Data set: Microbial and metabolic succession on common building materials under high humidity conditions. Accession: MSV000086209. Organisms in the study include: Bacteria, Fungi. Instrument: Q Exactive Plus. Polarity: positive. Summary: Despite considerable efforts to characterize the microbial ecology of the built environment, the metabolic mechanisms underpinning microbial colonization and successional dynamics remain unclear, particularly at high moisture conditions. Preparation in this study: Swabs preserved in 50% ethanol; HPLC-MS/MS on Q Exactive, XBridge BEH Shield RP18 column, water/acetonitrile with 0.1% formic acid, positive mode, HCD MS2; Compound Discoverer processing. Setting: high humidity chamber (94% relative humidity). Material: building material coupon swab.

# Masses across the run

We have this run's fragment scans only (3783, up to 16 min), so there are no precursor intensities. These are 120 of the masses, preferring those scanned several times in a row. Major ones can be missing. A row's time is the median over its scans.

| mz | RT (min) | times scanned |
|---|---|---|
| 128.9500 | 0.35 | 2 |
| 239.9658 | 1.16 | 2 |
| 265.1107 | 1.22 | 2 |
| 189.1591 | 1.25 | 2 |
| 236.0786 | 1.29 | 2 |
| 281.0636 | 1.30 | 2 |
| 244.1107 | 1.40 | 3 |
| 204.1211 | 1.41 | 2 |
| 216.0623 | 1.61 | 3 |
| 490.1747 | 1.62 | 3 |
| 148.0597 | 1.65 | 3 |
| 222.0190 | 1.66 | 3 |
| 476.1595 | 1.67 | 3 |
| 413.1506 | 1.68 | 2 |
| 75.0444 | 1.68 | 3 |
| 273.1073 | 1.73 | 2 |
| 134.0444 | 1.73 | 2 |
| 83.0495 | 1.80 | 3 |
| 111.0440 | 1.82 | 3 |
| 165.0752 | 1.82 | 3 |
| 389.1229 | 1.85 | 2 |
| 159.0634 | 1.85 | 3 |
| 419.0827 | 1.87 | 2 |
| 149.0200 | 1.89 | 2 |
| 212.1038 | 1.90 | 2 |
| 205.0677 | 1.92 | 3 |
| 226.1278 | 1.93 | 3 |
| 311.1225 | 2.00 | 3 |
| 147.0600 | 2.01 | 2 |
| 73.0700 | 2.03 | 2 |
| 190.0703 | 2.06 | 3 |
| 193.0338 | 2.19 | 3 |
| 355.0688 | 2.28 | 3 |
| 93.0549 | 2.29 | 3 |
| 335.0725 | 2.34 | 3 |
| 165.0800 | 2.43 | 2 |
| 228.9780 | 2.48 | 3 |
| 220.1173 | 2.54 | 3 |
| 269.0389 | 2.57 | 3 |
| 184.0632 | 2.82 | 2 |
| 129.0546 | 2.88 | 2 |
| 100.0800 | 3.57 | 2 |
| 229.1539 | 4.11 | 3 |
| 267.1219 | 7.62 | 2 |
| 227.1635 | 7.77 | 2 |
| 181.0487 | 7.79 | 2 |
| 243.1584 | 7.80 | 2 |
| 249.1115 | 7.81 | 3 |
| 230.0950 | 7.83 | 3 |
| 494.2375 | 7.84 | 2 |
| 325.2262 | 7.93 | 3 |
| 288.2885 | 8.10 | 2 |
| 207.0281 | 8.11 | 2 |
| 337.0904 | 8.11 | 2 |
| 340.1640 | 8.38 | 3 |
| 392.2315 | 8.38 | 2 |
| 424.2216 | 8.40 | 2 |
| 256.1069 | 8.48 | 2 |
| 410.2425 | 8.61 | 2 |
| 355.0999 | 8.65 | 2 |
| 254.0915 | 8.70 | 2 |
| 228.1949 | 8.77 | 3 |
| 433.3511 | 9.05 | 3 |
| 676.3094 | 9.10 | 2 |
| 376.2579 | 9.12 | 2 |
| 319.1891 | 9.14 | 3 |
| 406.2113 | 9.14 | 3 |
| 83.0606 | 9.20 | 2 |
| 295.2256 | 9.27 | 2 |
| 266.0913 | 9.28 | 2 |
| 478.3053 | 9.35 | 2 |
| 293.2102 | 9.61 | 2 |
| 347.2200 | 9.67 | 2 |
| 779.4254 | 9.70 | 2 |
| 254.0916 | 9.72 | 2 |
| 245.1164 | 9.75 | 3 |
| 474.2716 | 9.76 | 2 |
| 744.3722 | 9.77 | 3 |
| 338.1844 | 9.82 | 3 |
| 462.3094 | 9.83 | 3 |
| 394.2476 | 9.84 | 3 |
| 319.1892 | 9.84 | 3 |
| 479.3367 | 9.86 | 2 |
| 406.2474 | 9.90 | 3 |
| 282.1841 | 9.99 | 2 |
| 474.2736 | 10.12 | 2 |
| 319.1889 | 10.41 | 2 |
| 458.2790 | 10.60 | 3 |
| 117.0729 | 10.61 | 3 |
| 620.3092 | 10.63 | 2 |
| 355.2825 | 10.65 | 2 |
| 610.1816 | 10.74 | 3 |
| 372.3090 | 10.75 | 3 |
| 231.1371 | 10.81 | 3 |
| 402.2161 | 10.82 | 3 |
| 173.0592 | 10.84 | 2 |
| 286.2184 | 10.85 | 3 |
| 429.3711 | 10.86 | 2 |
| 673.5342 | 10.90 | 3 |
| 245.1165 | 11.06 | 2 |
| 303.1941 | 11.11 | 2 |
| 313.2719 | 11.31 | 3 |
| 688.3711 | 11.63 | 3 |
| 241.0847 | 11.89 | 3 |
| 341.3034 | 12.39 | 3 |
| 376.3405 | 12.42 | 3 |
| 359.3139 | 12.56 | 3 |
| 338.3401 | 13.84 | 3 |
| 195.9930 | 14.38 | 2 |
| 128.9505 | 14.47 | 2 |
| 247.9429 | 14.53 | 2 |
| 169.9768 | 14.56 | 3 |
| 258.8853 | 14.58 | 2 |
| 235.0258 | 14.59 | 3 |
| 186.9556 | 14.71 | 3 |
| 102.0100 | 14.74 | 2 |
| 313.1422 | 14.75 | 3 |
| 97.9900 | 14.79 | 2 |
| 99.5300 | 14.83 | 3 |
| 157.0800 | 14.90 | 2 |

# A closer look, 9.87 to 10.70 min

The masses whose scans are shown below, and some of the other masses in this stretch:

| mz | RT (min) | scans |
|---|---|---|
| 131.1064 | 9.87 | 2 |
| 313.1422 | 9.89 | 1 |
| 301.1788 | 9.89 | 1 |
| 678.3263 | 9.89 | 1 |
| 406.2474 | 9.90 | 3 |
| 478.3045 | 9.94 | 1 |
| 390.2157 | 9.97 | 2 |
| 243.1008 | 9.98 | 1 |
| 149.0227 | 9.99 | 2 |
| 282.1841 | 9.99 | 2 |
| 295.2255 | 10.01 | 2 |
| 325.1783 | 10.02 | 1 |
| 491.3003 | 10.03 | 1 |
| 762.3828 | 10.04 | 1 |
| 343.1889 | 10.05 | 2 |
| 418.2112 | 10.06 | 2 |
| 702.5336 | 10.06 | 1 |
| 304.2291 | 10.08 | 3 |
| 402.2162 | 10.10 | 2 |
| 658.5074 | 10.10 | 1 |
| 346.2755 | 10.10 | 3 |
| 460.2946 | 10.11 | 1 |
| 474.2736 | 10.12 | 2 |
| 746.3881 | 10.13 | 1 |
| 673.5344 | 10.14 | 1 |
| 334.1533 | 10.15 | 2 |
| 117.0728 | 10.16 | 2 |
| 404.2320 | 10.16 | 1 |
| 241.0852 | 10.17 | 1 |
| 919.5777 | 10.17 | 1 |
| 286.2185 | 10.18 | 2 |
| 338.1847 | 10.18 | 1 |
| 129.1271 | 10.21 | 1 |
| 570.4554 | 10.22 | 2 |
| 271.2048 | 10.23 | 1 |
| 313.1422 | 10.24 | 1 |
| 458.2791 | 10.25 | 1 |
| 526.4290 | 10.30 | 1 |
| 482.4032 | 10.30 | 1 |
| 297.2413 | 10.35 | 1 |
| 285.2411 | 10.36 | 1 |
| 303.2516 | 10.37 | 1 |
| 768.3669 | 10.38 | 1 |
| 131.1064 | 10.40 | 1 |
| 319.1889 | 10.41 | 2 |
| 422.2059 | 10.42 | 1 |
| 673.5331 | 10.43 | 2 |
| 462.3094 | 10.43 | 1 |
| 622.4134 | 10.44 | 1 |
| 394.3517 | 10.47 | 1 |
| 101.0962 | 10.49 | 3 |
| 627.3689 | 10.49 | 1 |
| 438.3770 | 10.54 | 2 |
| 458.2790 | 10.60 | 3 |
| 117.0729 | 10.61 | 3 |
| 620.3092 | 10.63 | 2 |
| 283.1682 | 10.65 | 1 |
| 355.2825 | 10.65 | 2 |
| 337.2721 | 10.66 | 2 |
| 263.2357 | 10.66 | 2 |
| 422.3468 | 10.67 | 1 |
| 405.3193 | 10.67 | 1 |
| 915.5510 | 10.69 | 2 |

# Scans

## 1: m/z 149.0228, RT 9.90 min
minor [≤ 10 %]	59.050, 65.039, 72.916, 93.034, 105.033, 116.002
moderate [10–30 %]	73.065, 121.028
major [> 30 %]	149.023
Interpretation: Precursor loses CO to 121.028. Assigned ions: 121.028 C7H5O2+, 93.034 C6H5O+, 65.039 C5H5+. Composition C8H5O3+; not identified further.

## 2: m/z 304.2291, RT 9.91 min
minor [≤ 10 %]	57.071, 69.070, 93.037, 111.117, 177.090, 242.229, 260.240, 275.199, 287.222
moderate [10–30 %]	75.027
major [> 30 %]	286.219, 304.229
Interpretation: Precursor loses H2O to 286.219. Small ions: 111.117 C8H15+, 69.070 C5H9+, 57.071 C4H9+. Tentative formulas, best first: C16H34NO2S+, score 0.47.

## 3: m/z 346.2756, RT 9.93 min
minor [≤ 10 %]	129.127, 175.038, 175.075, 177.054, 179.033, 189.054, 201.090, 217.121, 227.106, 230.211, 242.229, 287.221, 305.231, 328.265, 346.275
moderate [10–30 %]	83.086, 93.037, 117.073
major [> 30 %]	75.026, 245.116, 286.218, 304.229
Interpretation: Precursor loses C3H6 to 304.229. Small ions: 83.086 C6H11+.

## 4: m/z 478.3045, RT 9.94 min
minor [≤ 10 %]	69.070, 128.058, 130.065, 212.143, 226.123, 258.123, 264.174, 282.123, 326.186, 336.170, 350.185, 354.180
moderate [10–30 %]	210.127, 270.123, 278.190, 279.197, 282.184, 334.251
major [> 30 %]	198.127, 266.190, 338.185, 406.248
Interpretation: Assigned product ions: 406.248 C25H32N3O2+, 338.185 C20H24N3O2+, 266.190 C19H24N+. [M+H]+ of C29H39N3O3; a weak lead is 29-hydroxyechinulin, C=CC(C)(C)c1[nH]c2c(CC=C(C)CO)cc(CC=C(C)C)cc2c1CC1NC(=O)C(C)NC1=O or something close to it. Estimated probability 0.51.

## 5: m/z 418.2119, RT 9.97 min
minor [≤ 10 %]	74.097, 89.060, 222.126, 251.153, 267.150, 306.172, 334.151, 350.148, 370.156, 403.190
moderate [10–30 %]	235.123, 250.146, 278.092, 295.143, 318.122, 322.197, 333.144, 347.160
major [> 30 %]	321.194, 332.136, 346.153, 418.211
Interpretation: Small ions: 89.060 C4H9O2+, 74.097 C4H12N+.

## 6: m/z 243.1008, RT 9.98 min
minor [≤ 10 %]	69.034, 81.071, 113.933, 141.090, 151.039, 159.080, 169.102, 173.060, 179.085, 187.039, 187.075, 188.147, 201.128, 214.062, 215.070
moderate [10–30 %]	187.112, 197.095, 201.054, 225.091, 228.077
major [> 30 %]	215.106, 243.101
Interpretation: Assigned ions: 225.091 C15H13O2+, 215.106 C14H15O2+, 187.112 C13H15O+. Composition C15H15O3+; not identified further. Estimated probability 1.00.

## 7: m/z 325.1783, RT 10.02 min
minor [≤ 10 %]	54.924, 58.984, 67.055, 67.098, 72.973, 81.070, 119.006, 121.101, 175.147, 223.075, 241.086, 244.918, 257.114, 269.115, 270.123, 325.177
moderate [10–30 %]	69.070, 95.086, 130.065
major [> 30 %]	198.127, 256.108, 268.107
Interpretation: Composition C21H25O3+; not identified further. This ion alone may not settle the call.

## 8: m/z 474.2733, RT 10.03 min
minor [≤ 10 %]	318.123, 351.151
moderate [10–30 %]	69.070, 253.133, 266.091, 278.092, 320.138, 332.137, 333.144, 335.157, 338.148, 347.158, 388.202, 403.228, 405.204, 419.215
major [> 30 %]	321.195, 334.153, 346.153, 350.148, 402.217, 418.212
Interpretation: Fragments: 418.212 C25H28N3O3+, 334.153 C20H20N3O2+. Likely formula C29H35N3O3 ([M+H]+, ion C29H36N3O3+). Estimated probability 0.94.

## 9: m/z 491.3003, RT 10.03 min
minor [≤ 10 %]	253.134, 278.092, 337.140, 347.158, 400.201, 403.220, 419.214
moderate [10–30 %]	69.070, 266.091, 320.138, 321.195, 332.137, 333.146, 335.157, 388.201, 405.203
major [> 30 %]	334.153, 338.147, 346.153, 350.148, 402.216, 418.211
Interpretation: Appears at about the same time as scan 8, and the two masses fit one molecule, C29H35N3O3, as [M+H]+ there and [M+NH4]+ here. So this ion is probably C29H39N4O3+.

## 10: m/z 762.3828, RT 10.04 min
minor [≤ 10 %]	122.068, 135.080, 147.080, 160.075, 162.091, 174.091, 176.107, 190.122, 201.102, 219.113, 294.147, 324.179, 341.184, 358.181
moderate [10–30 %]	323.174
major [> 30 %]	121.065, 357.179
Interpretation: Fragment formulas: 176.107 C11H14NO+, 160.075 C10H10NO+, 147.080 C10H11O+, 121.065 C8H9O+. Tentative composition C44H52N5O7+. Estimated probability 0.62.

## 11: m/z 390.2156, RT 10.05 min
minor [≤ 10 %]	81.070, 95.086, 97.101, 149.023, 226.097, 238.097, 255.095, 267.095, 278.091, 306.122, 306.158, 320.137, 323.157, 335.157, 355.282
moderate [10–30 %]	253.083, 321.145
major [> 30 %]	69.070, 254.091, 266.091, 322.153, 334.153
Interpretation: Assigned product ions: 334.153 C20H20N3O2+, 266.091 C15H12N3O2+, 254.091 C14H12N3O2+. Likely formula C24H27N3O2 ([M+H]+, ion C24H28N3O2+). Estimated probability 0.99. Class: Indoles and derivatives.
Chance of each structure for C24H27N3O2 [M+H]+:
C=CC(C)(C)c1[nH]c2c(CC=C(C)C)cccc2c1C=c1nc(O)c(=C)[nH]c1=O (0.12)
C=CC(C)(C)c1[nH]c2cc(CC=C(C)C)ccc2c1C=c1nc(O)c(=C)nc1O (0.10)
C=CC(C)(C)c1[nH]c2ccc(CC=C(C)C)cc2c1C=c1nc(O)c(=C)[nH]c1=O (0.07)
none of these (0.71)

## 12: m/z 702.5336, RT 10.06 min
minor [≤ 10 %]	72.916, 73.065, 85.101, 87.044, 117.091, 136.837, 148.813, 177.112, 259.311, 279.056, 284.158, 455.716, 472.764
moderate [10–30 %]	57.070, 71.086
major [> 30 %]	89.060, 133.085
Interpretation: Fragments: 133.085 C6H13O3+, 89.060 C4H9O2+, 71.086 C5H11+, 57.070 C4H9+. Likely formula C35H72O12 ([M+NH4]+, ion C35H76NO12+). Estimated probability 0.93. Class: Organooxygen compounds.

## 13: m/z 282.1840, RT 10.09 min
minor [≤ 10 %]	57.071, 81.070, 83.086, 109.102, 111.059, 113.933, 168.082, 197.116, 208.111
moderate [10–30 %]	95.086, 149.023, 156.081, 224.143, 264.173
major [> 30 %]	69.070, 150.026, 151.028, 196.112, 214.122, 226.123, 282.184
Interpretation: Assigned ions: 226.123 C15H16NO+, 224.143 C16H18N+, 214.122 C14H16NO+, 196.112 C14H14N+, 156.081 C11H10N+, 69.070 C5H9+. Likely formula C19H23NO ([M+H]+, ion C19H24NO+). Estimated probability 0.94.
Chance of each structure for C19H23NO [M+H]+:
C=CC(C)(C)c1[nH]c2cc(CC=C(C)C)ccc2c1C=O (0.24)
C=CC(C)(C)c1[nH]c2ccc(CC=C(C)C)cc2c1C=O (0.22)
CC(C)=CCC(C)(C=C(C)C=O)c1ccc(C)c(C#N)c1 (0.04)
none of these (0.50)

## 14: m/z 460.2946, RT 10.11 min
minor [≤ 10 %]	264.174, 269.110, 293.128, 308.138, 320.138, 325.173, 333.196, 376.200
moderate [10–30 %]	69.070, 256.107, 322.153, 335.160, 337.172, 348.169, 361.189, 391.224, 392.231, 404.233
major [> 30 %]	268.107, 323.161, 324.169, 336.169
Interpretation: Precursor loses C4H8 to 404.233. Peaks explained: 336.169 C20H22N3O2+, 268.107 C15H14N3O2+. [M+H]+ of C29H37N3O2; a weak lead is Dehydroechinulin, C=CC(C)(C)c1[nH]c2c(CC=C(C)C)cc(CC=C(C)C)cc2c1C=C1NC(=O)C(C)NC1=O or something close to it. Estimated probability 0.50.
Chance of each structure for C29H37N3O2 [M+H]+:
Dehydroechinulin, C=CC(C)(C)c1[nH]c2c(CC=C(C)C)cc(CC=C(C)C)cc2c1C=C1NC(=O)C(C)NC1=O (0.15)
Cristatin A, C=CC(C)(C)c1[nH]c2c(CC=C(C)C)c(CC=C(C)C)ccc2c1C=C1NC(=O)C(C)NC1=O (0.09)
Dehydrovariecolorin L, C=CC(C)(C)c1[nH]c2ccc(CC=C(C)C)c(CC=C(C)C)c2c1C=C1NC(=O)C(C)NC1=O (0.08)
none of these (0.68)

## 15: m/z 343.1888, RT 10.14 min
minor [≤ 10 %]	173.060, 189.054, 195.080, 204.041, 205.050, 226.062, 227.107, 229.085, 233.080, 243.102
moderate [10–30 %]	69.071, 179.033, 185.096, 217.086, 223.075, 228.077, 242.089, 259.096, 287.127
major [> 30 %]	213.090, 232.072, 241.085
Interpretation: Composition C21H27O4+; not identified further. Estimated probability 0.94.

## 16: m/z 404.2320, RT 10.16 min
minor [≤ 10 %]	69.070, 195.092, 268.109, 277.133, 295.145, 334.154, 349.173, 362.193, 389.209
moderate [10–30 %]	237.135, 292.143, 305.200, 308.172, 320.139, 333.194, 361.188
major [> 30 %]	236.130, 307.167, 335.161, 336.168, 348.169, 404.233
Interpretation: Likely formula C25H29N3O2 ([M+H]+, ion C25H30N3O2+). This scan alone may not settle the call. Estimated probability 0.89.

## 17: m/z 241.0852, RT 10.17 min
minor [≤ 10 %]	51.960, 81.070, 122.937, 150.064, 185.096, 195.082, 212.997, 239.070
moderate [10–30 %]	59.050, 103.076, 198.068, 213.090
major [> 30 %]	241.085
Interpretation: Precursor loses CO to 213.090. Composition C15H13O3+; not identified further. Estimated probability 1.00.

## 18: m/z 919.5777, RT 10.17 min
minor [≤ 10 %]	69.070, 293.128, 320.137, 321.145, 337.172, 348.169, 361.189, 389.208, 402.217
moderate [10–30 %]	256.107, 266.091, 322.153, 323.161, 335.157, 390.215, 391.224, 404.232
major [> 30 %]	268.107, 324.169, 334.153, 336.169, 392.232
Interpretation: Likely formula C29H37N3O2 ([2M+H]+, ion C58H75N6O4+). This ion alone may not settle the call. Estimated probability 0.86.

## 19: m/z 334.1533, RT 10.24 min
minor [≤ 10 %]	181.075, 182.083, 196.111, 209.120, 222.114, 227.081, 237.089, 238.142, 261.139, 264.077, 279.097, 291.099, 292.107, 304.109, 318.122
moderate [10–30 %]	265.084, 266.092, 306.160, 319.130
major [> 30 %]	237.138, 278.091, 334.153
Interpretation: Precursor loses CO to 306.160, C4H8 to 278.091, C5H8 to 266.092. Tentative formulas, best first: C20H20N3O2+, score 0.72. If right, neutral C20H19N3O2, [M+H]+. If C20H20N3O2+: fragments: 306.160 C19H20N3O+, 278.091 C16H12N3O2+, 266.092 C15H12N3O2+, 237.138 C16H17N2+.

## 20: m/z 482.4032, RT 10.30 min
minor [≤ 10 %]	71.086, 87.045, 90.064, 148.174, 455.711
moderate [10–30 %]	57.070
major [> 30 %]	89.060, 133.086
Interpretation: Assigned product ions: 71.086 C5H11+, 57.070 C4H9+. Likely formula C25H52O7 ([M+NH4]+, ion C25H56NO7+). Estimated probability 0.95.

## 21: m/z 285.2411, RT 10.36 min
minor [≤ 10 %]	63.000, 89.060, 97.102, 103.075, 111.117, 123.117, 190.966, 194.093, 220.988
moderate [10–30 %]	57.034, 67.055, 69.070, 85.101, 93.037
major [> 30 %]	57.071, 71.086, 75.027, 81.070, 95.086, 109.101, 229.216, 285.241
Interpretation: Composition C17H33O3+; not identified further. Estimated probability 1.00.

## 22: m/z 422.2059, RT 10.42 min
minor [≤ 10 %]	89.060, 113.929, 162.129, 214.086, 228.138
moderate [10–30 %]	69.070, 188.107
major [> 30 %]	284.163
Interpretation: Peaks explained: 284.163 C18H22NO2+, 188.107 C12H14NO+, 69.070 C5H9+. Tentative composition C24H28N3O4+. Estimated probability 0.71.

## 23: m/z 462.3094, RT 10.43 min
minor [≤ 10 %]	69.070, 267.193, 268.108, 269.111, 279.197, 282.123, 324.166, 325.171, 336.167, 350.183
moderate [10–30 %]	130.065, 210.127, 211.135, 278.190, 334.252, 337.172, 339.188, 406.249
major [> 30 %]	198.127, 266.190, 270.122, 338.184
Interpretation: The precursor loses C4H8 (butene) to 406.249. [M+H]+ of C29H39N3O2. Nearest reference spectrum echinulin, C=CC(C)(C)c1[nH]c2c(CC=C(C)C)cc(CC=C(C)C)cc2c1CC1NC(=O)C(C)NC1=O; the fit is partial, so an isomer is as likely.

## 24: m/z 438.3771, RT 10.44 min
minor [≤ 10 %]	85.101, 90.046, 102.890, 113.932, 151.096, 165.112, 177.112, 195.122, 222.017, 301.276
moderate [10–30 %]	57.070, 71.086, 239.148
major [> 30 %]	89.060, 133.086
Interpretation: Fragment formulas: 239.148 C10H23O6+, 195.122 C8H19O5+, 151.096 C6H15O4+, 85.101 C6H13+, 71.086 C5H11+, 57.070 C4H9+. Likely formula C23H48O6 ([M+NH4]+, ion C23H52NO6+). Estimated probability 0.90.

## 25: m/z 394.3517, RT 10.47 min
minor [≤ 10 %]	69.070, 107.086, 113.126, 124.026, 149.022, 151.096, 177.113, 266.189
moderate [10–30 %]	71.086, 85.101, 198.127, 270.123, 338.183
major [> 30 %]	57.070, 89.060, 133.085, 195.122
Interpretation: Assigned ions: 195.122 C8H19O5+, 57.070 C4H9+. Likely formula C21H44O5 ([M+NH4]+, ion C21H48NO5+). Estimated probability 0.95. Class: Organooxygen compounds.

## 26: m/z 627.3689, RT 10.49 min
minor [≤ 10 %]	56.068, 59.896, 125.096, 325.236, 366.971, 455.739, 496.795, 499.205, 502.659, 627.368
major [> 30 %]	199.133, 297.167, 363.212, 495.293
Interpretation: Small ions: 125.096 C8H13O+. Tentative formulas, best first: C31H56NaO11+, score 0.12.

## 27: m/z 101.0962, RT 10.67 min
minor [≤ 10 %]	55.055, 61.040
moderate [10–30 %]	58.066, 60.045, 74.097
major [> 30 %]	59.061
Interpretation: Tentative composition C6H13O+. This scan alone may not settle the call. Some main peaks are unassigned, so the spectrum may be mixed.

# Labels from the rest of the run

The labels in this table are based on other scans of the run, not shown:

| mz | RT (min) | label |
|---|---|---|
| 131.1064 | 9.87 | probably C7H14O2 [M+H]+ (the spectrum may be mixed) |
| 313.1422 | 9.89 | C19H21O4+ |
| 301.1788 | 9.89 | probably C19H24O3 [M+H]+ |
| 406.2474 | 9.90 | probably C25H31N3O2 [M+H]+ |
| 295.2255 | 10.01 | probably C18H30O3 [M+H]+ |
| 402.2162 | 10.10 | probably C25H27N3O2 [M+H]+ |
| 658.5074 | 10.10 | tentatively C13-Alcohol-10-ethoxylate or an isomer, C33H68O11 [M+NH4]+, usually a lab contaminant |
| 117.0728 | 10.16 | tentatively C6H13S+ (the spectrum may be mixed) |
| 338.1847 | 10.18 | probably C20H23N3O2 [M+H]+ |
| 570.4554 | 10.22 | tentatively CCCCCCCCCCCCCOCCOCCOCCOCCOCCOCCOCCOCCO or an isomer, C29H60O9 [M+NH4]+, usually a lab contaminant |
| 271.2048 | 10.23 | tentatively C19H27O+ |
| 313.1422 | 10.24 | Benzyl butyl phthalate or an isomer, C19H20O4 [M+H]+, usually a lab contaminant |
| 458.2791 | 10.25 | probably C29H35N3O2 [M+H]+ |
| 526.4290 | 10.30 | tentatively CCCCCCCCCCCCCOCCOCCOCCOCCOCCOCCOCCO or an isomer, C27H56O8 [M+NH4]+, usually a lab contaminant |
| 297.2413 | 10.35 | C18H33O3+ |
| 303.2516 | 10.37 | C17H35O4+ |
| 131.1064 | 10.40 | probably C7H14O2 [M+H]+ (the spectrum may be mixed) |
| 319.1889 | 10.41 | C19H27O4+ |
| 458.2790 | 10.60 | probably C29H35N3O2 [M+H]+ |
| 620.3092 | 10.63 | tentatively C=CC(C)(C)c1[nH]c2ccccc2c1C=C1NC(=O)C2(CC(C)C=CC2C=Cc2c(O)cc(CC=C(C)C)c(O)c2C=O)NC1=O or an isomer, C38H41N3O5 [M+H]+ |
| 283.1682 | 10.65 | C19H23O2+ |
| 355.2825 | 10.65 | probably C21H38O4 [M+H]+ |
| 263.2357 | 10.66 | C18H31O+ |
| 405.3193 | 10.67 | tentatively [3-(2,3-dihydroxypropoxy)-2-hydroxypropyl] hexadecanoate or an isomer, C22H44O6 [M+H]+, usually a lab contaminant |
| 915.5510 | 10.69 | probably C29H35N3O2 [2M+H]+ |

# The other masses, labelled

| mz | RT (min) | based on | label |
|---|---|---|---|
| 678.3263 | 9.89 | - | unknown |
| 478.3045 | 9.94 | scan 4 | tentatively 29-hydroxyechinulin or an isomer, C29H39N3O3 [M+H]+ |
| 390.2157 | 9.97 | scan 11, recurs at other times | probably C24H27N3O2 [M+H]+ (perhaps background, or a peak's tail) |
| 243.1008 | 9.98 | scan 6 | C15H15O3+ |
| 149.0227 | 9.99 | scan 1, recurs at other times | probably C8H5O3+ (perhaps background, or a peak's tail) |
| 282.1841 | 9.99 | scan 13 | probably C19H23NO [M+H]+ |
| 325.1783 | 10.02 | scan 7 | probably C21H25O3+ |
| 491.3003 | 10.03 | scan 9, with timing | probably [M+NH4]+ of the molecule that gives 474.2736 (C29H35N3O3) |
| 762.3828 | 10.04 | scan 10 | tentatively C44H52N5O7+ |
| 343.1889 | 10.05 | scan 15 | C21H27O4+ |
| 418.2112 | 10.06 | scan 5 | unknown |
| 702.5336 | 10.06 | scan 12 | probably C35H72O12 [M+NH4]+ |
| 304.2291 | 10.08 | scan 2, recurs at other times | unknown (perhaps background, or a peak's tail) |
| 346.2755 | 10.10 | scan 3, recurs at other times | unknown (perhaps background, or a peak's tail) |
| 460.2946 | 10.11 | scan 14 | tentatively Dehydroechinulin or an isomer, C29H37N3O2 [M+H]+ |
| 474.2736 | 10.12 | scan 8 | probably C29H35N3O3 [M+H]+ |
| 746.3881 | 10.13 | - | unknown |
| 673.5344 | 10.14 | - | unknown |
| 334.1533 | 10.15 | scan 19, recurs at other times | unknown (perhaps background, or a peak's tail) |
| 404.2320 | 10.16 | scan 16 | probably C25H29N3O2 [M+H]+ |
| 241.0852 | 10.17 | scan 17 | C15H13O3+ |
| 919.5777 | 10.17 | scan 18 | probably C29H37N3O2 [2M+H]+ |
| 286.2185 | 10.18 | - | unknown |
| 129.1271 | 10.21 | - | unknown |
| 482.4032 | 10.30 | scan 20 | probably C25H52O7 [M+NH4]+, in a PEG-type series, so probably a contaminant |
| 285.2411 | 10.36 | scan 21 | C17H33O3+ |
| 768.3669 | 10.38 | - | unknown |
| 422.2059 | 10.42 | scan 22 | tentatively C24H28N3O4+ |
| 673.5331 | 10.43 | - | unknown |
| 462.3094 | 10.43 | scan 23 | tentatively echinulin or an isomer, C29H39N3O2 [M+H]+ |
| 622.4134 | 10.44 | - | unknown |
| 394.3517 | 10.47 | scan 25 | probably C21H44O5 [M+NH4]+, in a PEG-type series, so probably a contaminant |
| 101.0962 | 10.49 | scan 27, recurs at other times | tentatively C6H13O+ (the spectrum may be mixed) (perhaps background, or a peak's tail) |
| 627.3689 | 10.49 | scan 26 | unknown |
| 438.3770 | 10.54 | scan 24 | probably C23H48O6 [M+NH4]+, in a PEG-type series, so probably a contaminant |
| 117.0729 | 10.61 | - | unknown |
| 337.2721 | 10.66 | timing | probably [M+H-H2O]+ of the molecule that gives 355.2825 (C21H38O4) |
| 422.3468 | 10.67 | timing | probably [M+NH4]+ of the molecule that gives 405.3193 (C22H44O6), usually a lab contaminant |

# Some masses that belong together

- At 10.12 min, 2 masses probably come from one molecule, C29H35N3O3: 474.2736 [M+H]+ and 491.3003 [M+NH4]+.
- At 10.65 min, 2 masses probably come from one molecule, C21H38O4: 355.2825 [M+H]+ and 337.2721 [M+H-H2O]+.
- At 10.67 min, 2 masses probably come from one molecule, tentatively [3-(2,3-dihydroxypropoxy)-2-hydroxypropyl] hexadecanoate or an isomer (C22H44O6), usually a lab contaminant: 405.3193 [M+H]+ and 422.3468 [M+NH4]+.